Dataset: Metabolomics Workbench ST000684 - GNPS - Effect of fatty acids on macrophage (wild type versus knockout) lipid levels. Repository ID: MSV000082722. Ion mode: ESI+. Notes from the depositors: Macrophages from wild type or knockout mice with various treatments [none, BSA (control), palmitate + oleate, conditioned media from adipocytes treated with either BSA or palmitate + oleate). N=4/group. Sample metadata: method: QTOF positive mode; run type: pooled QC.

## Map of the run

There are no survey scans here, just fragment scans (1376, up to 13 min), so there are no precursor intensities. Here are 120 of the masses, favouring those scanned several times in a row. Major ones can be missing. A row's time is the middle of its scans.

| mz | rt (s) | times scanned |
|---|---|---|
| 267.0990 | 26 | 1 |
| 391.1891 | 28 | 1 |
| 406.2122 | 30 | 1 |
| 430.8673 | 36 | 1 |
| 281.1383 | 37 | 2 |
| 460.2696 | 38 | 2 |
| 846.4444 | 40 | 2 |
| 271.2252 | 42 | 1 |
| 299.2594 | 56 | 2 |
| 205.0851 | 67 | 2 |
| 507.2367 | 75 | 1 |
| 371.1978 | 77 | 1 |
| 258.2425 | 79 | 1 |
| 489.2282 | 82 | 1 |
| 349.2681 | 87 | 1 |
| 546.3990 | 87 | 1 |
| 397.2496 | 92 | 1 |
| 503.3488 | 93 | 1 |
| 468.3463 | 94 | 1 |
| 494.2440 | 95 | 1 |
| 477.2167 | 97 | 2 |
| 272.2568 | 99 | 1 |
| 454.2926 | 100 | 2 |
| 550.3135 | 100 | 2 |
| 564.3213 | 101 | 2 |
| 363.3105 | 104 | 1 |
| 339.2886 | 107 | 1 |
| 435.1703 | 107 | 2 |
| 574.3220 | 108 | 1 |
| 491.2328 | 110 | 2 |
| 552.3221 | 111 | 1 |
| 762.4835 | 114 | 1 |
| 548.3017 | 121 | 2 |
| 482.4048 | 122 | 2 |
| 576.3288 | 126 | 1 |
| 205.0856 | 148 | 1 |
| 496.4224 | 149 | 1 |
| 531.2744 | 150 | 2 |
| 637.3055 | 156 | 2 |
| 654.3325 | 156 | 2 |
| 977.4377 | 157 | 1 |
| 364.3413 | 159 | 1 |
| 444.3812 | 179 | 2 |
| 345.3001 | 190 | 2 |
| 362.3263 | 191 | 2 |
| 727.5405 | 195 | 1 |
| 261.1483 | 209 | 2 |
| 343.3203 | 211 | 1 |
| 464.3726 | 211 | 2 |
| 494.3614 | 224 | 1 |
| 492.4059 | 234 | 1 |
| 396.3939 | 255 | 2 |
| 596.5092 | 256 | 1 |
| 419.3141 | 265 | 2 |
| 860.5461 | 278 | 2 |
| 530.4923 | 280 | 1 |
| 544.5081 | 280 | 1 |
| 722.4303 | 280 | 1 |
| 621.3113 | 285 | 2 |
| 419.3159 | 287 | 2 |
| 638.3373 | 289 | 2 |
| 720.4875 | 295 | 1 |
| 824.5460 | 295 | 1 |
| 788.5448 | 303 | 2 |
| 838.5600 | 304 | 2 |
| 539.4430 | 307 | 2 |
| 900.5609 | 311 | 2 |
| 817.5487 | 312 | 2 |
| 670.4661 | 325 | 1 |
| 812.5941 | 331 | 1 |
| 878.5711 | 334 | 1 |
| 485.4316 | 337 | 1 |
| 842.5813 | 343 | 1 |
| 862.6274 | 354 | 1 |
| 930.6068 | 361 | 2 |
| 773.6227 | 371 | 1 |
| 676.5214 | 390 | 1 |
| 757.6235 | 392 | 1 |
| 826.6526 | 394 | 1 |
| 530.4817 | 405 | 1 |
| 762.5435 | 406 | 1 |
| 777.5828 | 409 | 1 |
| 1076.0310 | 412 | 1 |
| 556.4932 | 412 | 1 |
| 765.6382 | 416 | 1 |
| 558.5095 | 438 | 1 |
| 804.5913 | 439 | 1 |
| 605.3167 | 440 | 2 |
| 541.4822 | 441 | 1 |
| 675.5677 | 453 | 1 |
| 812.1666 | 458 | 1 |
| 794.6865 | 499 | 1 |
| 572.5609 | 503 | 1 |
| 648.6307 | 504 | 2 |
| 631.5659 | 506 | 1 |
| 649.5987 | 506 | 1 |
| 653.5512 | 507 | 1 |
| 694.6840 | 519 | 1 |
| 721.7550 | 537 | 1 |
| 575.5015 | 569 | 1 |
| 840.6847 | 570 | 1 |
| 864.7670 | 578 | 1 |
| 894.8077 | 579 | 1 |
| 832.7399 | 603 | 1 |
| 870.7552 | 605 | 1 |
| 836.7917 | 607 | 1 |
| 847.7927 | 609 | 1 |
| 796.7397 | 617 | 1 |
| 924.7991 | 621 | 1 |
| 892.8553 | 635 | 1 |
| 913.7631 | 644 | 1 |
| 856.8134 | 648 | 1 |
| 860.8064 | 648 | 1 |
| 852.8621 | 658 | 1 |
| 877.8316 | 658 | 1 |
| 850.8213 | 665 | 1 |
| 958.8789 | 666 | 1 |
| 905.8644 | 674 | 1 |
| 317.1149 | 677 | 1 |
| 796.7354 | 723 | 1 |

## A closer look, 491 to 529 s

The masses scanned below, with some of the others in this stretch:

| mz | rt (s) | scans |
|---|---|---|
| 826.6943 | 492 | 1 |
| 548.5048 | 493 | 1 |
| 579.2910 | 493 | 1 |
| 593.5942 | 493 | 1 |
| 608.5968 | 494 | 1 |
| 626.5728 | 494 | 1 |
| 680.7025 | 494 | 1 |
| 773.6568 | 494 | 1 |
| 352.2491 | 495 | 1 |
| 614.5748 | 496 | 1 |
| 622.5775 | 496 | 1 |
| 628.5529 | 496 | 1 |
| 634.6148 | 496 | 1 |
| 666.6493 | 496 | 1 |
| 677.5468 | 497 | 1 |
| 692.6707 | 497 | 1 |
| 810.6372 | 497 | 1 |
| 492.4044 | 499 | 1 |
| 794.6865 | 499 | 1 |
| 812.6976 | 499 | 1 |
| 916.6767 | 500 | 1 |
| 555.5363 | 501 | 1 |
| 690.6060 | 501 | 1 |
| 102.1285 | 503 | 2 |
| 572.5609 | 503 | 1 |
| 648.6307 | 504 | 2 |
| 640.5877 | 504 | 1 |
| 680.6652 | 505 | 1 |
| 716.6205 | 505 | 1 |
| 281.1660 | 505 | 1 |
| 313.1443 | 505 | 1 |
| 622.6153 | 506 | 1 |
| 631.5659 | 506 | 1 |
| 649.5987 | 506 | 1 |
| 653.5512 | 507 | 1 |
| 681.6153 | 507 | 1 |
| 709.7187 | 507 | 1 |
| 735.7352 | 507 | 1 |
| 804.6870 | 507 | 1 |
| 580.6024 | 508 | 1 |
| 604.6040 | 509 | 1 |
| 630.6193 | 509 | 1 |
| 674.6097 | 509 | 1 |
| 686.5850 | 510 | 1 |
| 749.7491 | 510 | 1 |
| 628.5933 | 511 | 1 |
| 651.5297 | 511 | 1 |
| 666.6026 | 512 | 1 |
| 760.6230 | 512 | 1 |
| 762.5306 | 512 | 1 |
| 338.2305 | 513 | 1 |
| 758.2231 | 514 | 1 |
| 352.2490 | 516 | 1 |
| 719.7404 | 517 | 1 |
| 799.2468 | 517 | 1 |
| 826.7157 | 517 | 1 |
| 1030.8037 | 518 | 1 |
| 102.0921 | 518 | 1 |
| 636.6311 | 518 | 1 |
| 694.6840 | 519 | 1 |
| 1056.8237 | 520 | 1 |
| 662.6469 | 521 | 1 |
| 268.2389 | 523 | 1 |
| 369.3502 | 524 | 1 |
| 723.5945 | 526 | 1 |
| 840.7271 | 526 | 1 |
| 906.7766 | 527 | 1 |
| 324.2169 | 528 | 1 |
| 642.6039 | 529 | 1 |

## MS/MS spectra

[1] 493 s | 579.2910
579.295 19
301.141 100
Best ion formula, uncertain: C32H44NaO8+. This scan alone may not settle the call.
Peaks: 579.295 C32H44NaO8+ (precursor); 301.141 C16H22NaO4+

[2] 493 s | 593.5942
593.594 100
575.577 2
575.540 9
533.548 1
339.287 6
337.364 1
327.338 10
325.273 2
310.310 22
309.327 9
Tentatively CCCCCCCCCCCCCCCCCC(=O)NCCNC(=O)CCCCCCCCCCCCCCCCC or a related isomer (C38H76N2O2, [M+H]+). Class: Fatty Acyls.
Peaks: 593.594 C38H77N2O2+ (precursor); 327.338 C20H43N2O+; 310.310 C20H40NO+; 309.327 C20H41N2+

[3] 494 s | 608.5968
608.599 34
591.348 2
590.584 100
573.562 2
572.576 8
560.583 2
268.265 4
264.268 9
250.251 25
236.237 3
Likely formula C39H77NO3 ([M+H]+, ion C39H78NO3+).
Peaks: 608.599 C39H78NO3+ (precursor); 590.584 C39H76NO2+ (H2O lost); 572.576 C39H74NO+ (2 H2O lost); 264.268 C18H34N+

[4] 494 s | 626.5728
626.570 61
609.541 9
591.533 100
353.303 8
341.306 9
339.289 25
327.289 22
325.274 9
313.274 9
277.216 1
[M+NH4]+ of DG 35:1, C38H72O5 (rule-based lipid annotation).
Peaks: 626.570 C38H76NO5+ (precursor); 591.533 C38H71O4+ (H2O + NH3 lost); 353.303 C22H41O3+; 339.289 C21H39O3+; 327.289 C20H39O3+; 325.274 C20H37O3+; 313.274 C19H37O3+

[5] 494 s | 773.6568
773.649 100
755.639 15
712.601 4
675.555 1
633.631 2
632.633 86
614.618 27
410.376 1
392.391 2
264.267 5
A weak lead: PE-Cer 42:1;O2, C44H89N2O6P, [M+H]+.
Peaks: 773.649 C44H90N2O6P+ (precursor); 755.639 C44H88N2O5P+ (H2O lost); 712.601 C42H83NO5P+ (C2H7NO lost); 632.633 C42H82NO2+ (C2H8NO4P lost); 264.267 C18H34N+

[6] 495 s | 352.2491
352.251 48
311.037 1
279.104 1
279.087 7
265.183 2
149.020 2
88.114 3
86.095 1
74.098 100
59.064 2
Composition C20H34NO4+; not identified further. This scan alone may not settle the call.

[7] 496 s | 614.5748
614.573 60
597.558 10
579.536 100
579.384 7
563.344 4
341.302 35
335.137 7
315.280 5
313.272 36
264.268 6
diacylglycerol; DG 16:0_18:0; C37H72O5; [M+NH4]+.
Peaks: 614.573 C37H76NO5+ (precursor); 579.536 C37H71O4+ (H2O + NH3 lost); 264.268 C18H34N+

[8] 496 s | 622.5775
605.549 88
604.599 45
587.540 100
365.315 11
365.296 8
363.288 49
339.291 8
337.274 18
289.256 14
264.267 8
Best ion formula, uncertain: C39H76NO4+.
Peaks: 605.549 C39H73O4+ (NH3 lost); 587.540 C39H71O3+ (H2O + NH3 lost); 337.274 C21H37O3+; 264.267 C18H34N+

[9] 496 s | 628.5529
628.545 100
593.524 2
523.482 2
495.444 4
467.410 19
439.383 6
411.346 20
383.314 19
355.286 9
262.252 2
Level 4: C37H74NO6+.
Peaks: 628.545 C37H74NO6+ (precursor); 495.444 C34H57NO+•; 467.410 C29H55O4+ (C8H19NO2 lost); 411.346 C25H47O4+; 383.314 C23H43O4+; 262.252 C18H32N+

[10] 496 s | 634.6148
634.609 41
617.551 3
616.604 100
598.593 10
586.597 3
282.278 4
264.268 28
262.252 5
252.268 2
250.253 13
Likely formula C41H79NO3 ([M+H]+, ion C41H80NO3+).
Peaks: 634.609 C41H80NO3+ (precursor); 616.604 C41H78NO2+ (H2O lost); 598.593 C41H76NO+ (2 H2O lost); 264.268 C18H34N+; 262.252 C18H32N+; 250.253 C17H32N+

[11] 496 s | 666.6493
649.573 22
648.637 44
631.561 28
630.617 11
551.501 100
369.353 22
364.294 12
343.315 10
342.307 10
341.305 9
Mass differences fit H2O to 648.637. Candidate ion formulas, none certain: C41H84N3O3+, score 0.61. The first would be C41H83N3O3 as [M+H]+. Assuming C41H84N3O3+: peaks explained: 648.637 C41H82N3O2+, 341.305 C21H41O3+.

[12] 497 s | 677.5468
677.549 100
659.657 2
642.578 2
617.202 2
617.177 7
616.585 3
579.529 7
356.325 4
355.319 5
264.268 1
Best ion formula, uncertain: C43H74NaO4+. This ion alone may not settle the call.

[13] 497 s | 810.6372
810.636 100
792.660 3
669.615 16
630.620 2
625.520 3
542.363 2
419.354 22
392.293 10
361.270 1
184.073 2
Best ion formula, uncertain: C47H89NO7P+.
Peaks: 810.636 C47H89NO7P+ (precursor); 669.615 C45H81O3+ (C2H8NO4P lost); 630.620 C42H80NO2+ (C5H9O5P lost); 184.073 C5H15NO4P+

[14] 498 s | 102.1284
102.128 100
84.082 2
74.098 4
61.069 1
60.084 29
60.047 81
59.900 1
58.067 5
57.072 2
Best ion formula, uncertain: C6H16N+.

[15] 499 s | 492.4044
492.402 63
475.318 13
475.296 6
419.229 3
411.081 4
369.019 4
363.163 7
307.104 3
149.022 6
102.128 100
By mass alone: 102.128 C6H16N+. Candidate ion formulas, none certain: C30H54NO4+, score 0.27.

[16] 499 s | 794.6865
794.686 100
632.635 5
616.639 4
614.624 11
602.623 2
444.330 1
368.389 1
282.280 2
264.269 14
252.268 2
Likely formula C48H93NO8 ([M+H-H2O]+, ion C48H92NO7+).
Peaks: 794.686 C48H92NO7+ (precursor); 632.635 C42H82NO2+ (C6H10O5 lost); 616.639 C42H82NO+ (C6H10O6 lost); 614.624 C42H80NO+ (C6H12O6 lost); 602.623 C41H80NO+ (C7H12O6 lost); 444.330 C24H46NO6+; 368.389 C24H50NO+; 282.280 C18H36NO+; 264.269 C18H34N+; 252.268 C17H34N+

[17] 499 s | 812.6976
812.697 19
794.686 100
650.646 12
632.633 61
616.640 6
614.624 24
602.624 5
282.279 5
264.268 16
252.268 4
Comes out with scan 16, and together they fit one molecule, C48H93NO8, as [M+H-H2O]+ there and [M+H]+ here. So this ion is probably C48H94NO8+.
Peaks: 812.697 C48H94NO8+ (precursor); 794.686 C48H92NO7+ (H2O lost); 650.646 C42H84NO3+ (C6H10O5 lost); 632.633 C42H82NO2+ (C6H12O6 lost); 616.640 C42H82NO+ (C6H12O7 lost); 614.624 C42H80NO+ (C6H14O7 lost); 602.624 C41H80NO+; 282.279 C18H36NO+; 264.268 C18H34N+

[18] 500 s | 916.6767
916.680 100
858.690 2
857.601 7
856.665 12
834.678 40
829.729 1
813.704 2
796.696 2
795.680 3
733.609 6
Best ion formula, uncertain: C52H96NNaO8P+.

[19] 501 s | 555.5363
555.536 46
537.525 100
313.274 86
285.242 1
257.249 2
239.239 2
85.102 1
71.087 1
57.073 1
Composition C35H71O4+; not identified further.
Peaks: 555.536 C35H71O4+ (precursor); 537.525 C35H69O3+ (H2O lost); 313.274 C19H37O3+

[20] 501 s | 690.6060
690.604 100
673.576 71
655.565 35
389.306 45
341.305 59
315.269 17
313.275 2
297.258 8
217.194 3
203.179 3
[M+NH4]+ of DG 18:0_22:4, C43H76O5 (rule-based lipid annotation).
Peaks: 690.604 C43H80NO5+ (precursor); 673.576 C43H77O5+ (NH3 lost); 655.565 C43H75O4+ (H2O + NH3 lost); 389.306 C25H41O3+; 341.305 C21H41O3+; 315.269 C22H35O+; 297.258 C22H33+

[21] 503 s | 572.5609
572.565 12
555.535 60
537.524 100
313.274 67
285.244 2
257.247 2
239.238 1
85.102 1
Best ion formula, uncertain: C35H74NO4+.
Peaks: 572.565 C35H74NO4+ (precursor); 555.535 C35H71O4+ (NH3 lost); 537.524 C35H69O3+ (H2O + NH3 lost); 313.274 C19H37O3+

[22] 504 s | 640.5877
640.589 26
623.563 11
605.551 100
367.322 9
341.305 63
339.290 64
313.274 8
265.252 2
DG 18:0_18:1, C39H74O5, [M+NH4]+; diacylglycerol by its class-specific fragments. Double-bond positions are not determined.
Peaks: 640.589 C39H78NO5+ (precursor); 623.563 C39H75O5+ (NH3 lost); 605.551 C39H73O4+ (H2O + NH3 lost); 367.322 C23H43O3+; 341.305 C21H41O3+; 339.290 C21H39O3+; 313.274 C19H37O3+

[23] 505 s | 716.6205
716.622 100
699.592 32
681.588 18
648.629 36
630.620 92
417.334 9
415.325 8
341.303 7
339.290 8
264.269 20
Mass differences fit NH3 to 699.592, C3H2O3 to 630.620.

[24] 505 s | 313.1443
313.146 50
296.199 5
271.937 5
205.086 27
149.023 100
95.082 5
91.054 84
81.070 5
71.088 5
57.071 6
[M+H]+ of C19H20O4; probably Benzyl butyl phthalate, CCCCOC(=O)c1ccccc1C(=O)OCc1ccccc1 or a near isomer.
Ranked candidates for C19H20O4 [M+H]+: Benzyl butyl phthalate, CCCCOC(=O)c1ccccc1C(=O)OCc1ccccc1, p=0.44; other, p=0.56
Peaks: 313.146 C19H21O4+ (precursor); 205.086 C12H13O3+ (C7H8O lost); 149.023 C8H5O3+ (C11H16O lost); 91.054 C7H7+; 81.070 C6H9+

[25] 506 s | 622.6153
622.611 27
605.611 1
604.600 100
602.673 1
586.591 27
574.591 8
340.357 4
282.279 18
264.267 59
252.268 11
Lipid: Cer 18:1;O2/22:0 (C40H79NO3, [M+H]+).
Peaks: 622.611 C40H80NO3+ (precursor); 604.600 C40H78NO2+ (H2O lost); 586.591 C40H76NO+ (2 H2O lost); 574.591 C39H76NO+ (CH4O2 lost); 340.357 C22H46NO+; 282.279 C18H36NO+; 264.267 C18H34N+; 252.268 C17H34N+

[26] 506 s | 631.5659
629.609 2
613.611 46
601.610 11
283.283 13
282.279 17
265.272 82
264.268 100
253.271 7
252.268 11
Best ion formula, uncertain: C41H75O4+. This ion alone may not settle the call.

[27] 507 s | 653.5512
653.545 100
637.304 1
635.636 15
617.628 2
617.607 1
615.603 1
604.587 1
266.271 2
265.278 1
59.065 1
Reads as inorganic or metal-containing ion.

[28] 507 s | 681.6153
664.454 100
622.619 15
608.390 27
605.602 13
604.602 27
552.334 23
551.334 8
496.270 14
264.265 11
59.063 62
Composition C41H81N2O5+; not identified further. This ion alone may not settle the call.

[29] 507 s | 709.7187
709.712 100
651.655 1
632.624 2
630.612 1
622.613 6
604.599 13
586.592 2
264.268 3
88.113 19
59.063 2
By mass alone: 88.113 C5H14N+. Candidate ion formulas, none certain: C45H93N2O3+, score 0.26.

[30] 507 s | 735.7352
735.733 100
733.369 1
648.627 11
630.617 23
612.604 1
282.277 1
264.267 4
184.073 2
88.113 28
By mass alone: 88.113 C5H14N+. Candidate ion formulas, none certain: C47H95N2O3+, score 0.27.

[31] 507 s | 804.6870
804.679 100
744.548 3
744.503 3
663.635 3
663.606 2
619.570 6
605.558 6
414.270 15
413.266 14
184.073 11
Lipid: PC O-38:0 (C46H94NO7P, [M+H]+). Sum composition; the individual chains are not resolved.
Peaks: 804.679 C46H95NO7P+ (precursor); 663.606 C39H84O5P+ (C7H11NO2 lost); 184.073 C5H15NO4P+

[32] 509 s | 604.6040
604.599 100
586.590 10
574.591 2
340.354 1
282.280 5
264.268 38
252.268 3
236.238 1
Elutes with scan 25, and together they fit one molecule, C40H79NO3, as [M+H]+ there and [M+H-H2O]+ here. So this ion is probably C40H78NO2+.
Peaks: 604.599 C40H78NO2+ (precursor); 586.590 C40H76NO+ (H2O lost); 574.591 C39H76NO+ (CH2O lost); 282.280 C18H36NO+; 264.268 C18H34N+; 252.268 C17H34N+

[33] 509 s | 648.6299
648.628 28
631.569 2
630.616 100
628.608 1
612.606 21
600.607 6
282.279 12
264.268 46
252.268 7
Lipid: Cer 18:1;O2/24:1 (C42H81NO3, [M+H]+).
Peaks: 648.628 C42H82NO3+ (precursor); 630.616 C42H80NO2+ (H2O lost); 612.606 C42H78NO+ (2 H2O lost); 600.607 C41H78NO+ (CH4O2 lost); 282.279 C18H36NO+; 264.268 C18H34N+; 252.268 C17H34N+

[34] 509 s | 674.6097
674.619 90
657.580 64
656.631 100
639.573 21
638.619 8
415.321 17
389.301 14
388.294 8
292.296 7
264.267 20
Mass differences fit NH3 to 657.580, H2O + NH3 to 639.573.

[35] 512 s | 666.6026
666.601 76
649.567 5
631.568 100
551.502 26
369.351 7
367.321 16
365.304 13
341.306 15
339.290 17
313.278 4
Likely formula C41H76O5 ([M+NH4]+, ion C41H80NO5+).
Peaks: 666.601 C41H80NO5+ (precursor); 631.568 C41H75O4+ (H2O + NH3 lost); 551.502 C35H67O4+ (C6H13NO lost); 367.321 C23H43O3+; 365.304 C23H41O3+; 341.306 C21H41O3+; 339.290 C21H39O3+

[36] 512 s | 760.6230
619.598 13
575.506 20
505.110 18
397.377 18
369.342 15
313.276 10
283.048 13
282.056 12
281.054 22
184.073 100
Composition C43H87NO7P+; not identified further. This scan alone may not settle the call.
Peaks: 184.073 C5H15NO4P+

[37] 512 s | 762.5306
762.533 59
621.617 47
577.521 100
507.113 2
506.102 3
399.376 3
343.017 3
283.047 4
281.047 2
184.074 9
[M+H]+ of PS 34:1, C40H76NO10P (rule-based lipid annotation).
Peaks: 762.533 C40H77NO10P+ (precursor); 577.521 C37H69O4+ (C3H8NO6P lost)

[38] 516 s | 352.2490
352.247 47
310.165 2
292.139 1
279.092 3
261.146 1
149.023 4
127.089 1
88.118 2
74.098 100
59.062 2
Composition C20H34NO4+; not identified further. This scan alone may not settle the call.

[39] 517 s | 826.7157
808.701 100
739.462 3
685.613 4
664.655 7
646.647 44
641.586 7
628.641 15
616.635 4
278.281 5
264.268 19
Likely formula C49H95NO8 ([M+H]+, ion C49H96NO8+). Class: Sphingolipids.
Peaks: 808.701 C49H94NO7+ (H2O lost); 646.647 C43H84NO2+ (C6H12O6 lost); 628.641 C43H82NO+ (C6H14O7 lost); 264.268 C18H34N+

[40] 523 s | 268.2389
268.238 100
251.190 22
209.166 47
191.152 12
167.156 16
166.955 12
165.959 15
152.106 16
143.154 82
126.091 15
By mass alone: 143.154 C8H19N2+.

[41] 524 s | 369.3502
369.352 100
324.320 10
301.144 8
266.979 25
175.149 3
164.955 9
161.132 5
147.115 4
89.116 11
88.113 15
By mass alone: 161.132 C12H17+.

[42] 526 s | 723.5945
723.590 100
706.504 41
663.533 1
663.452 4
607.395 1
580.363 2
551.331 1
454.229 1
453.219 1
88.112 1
Best ion formula, uncertain: C45H80NaO5+. This ion alone may not settle the call.

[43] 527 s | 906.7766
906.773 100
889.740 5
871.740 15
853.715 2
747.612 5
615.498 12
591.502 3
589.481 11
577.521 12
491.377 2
Best ion formula, uncertain: C55H104NO8+.
Peaks: 906.773 C55H104NO8+ (precursor); 871.740 C55H99O7+ (H2O + NH3 lost); 747.612 C46H83O7+ (C9H21NO lost); 589.481 C37H65O5+; 577.521 C37H69O4+; 491.377 C33H49NO2+•

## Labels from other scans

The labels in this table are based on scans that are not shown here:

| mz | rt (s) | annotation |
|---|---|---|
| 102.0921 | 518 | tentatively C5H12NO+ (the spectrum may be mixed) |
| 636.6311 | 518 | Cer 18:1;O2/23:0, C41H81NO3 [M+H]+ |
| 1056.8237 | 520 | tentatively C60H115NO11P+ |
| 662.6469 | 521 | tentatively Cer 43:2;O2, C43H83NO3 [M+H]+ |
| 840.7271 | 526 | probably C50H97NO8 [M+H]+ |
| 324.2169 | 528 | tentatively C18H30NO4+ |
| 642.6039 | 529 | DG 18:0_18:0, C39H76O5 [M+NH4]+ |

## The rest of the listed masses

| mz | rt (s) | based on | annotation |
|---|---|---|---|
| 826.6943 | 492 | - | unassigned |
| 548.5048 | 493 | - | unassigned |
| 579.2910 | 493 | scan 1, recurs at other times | tentatively C32H44NaO8+ (perhaps background, or a peak's tail) |
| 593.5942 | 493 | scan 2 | tentatively CCCCCCCCCCCCCCCCCC(=O)NCCNC(=O)CCCCCCCCCCCCCCCCC or an isomer, C38H76N2O2 [M+H]+, usually a lab contaminant |
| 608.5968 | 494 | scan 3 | probably C39H77NO3 [M+H]+ |
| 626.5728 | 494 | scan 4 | DG 35:1, C38H72O5 [M+NH4]+ |
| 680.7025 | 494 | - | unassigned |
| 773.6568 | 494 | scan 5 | tentatively PE-Cer 42:1;O2, C44H89N2O6P [M+H]+ |
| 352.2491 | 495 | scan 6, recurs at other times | probably C20H34NO4+ (perhaps background, or a peak's tail) |
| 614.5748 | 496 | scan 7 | DG 16:0_18:0, C37H72O5 [M+NH4]+ |
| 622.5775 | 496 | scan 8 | tentatively C39H76NO4+ |
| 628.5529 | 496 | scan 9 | C37H74NO6+ |
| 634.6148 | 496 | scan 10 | probably C41H79NO3 [M+H]+ |
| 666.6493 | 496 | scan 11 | unassigned |
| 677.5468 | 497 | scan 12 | tentatively C43H74NaO4+ |
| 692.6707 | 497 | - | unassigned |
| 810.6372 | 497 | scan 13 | tentatively C47H89NO7P+ |
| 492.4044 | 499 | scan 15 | unassigned |
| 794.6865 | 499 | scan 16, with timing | probably [M+H-H2O]+ of the molecule that gives 812.6976 (C48H93NO8) |
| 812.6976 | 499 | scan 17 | probably C48H93NO8 [M+H]+ |
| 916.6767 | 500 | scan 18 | tentatively C52H96NNaO8P+ |
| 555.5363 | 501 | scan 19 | C35H71O4+ |
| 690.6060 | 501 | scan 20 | DG 18:0_22:4, C43H76O5 [M+NH4]+ |
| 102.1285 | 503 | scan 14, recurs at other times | tentatively C6H16N+ (perhaps background, or a peak's tail) |
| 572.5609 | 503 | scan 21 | tentatively C35H74NO4+ |
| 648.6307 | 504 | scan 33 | Cer 18:1;O2/24:1, C42H81NO3 [M+H]+ |
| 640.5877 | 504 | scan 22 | DG 18:0_18:1, C39H74O5 [M+NH4]+ |
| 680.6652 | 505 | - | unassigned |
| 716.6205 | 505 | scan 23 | unassigned |
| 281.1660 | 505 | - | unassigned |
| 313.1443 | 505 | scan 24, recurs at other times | likely Benzyl butyl phthalate or an isomer, C19H20O4 [M+H]+, usually a lab contaminant (perhaps background, or a peak's tail) |
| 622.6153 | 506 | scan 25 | Cer 18:1;O2/22:0, C40H79NO3 [M+H]+ |
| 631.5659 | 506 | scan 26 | tentatively C41H75O4+ |
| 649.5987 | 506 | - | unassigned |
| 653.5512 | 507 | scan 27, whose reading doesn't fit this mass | unassigned |
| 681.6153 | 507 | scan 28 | probably C41H81N2O5+ |
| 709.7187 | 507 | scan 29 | unassigned |
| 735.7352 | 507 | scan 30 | unassigned |
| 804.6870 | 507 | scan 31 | PC O-38:0, C46H94NO7P [M+H]+ |
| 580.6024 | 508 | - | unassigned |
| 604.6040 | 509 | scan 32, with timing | probably [M+H-H2O]+ of the molecule that gives 622.6153 (Cer 18:1;O2/22:0) |
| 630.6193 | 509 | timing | probably [M+H-H2O]+ of the molecule that gives 648.6307 (Cer 18:1;O2/24:1) |
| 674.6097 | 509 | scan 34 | unassigned |
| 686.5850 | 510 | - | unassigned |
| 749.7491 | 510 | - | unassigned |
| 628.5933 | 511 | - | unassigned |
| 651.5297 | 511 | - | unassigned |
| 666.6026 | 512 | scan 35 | probably C41H76O5 [M+NH4]+ |
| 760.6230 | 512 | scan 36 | probably C43H87NO7P+ |
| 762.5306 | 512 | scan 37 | PS 34:1, C40H76NO10P [M+H]+ |
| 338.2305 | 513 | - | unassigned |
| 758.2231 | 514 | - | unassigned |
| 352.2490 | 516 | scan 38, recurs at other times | probably C20H34NO4+ (perhaps background, or a peak's tail) |
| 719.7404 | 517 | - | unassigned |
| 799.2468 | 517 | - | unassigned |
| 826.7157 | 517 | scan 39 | probably C49H95NO8 [M+H]+ |
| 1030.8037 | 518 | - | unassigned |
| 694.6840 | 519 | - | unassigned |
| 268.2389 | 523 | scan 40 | unassigned |
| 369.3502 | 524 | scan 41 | unassigned |
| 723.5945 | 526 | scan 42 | tentatively C45H80NaO5+ |
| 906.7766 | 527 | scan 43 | tentatively C55H104NO8+ |

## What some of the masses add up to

- At 499 s, 2 masses probably come from one molecule, C48H93NO8: 812.6976 [M+H]+ and 794.6865 [M+H-H2O]+.
- At 504 s, 2 masses probably come from one molecule, Cer 18:1;O2/24:1 (C42H81NO3): 648.6307 [M+H]+ and 630.6193 [M+H-H2O]+.
- At 506 s, 2 masses probably come from one molecule, Cer 18:1;O2/22:0 (C40H79NO3): 622.6153 [M+H]+ and 604.6040 [M+H-H2O]+.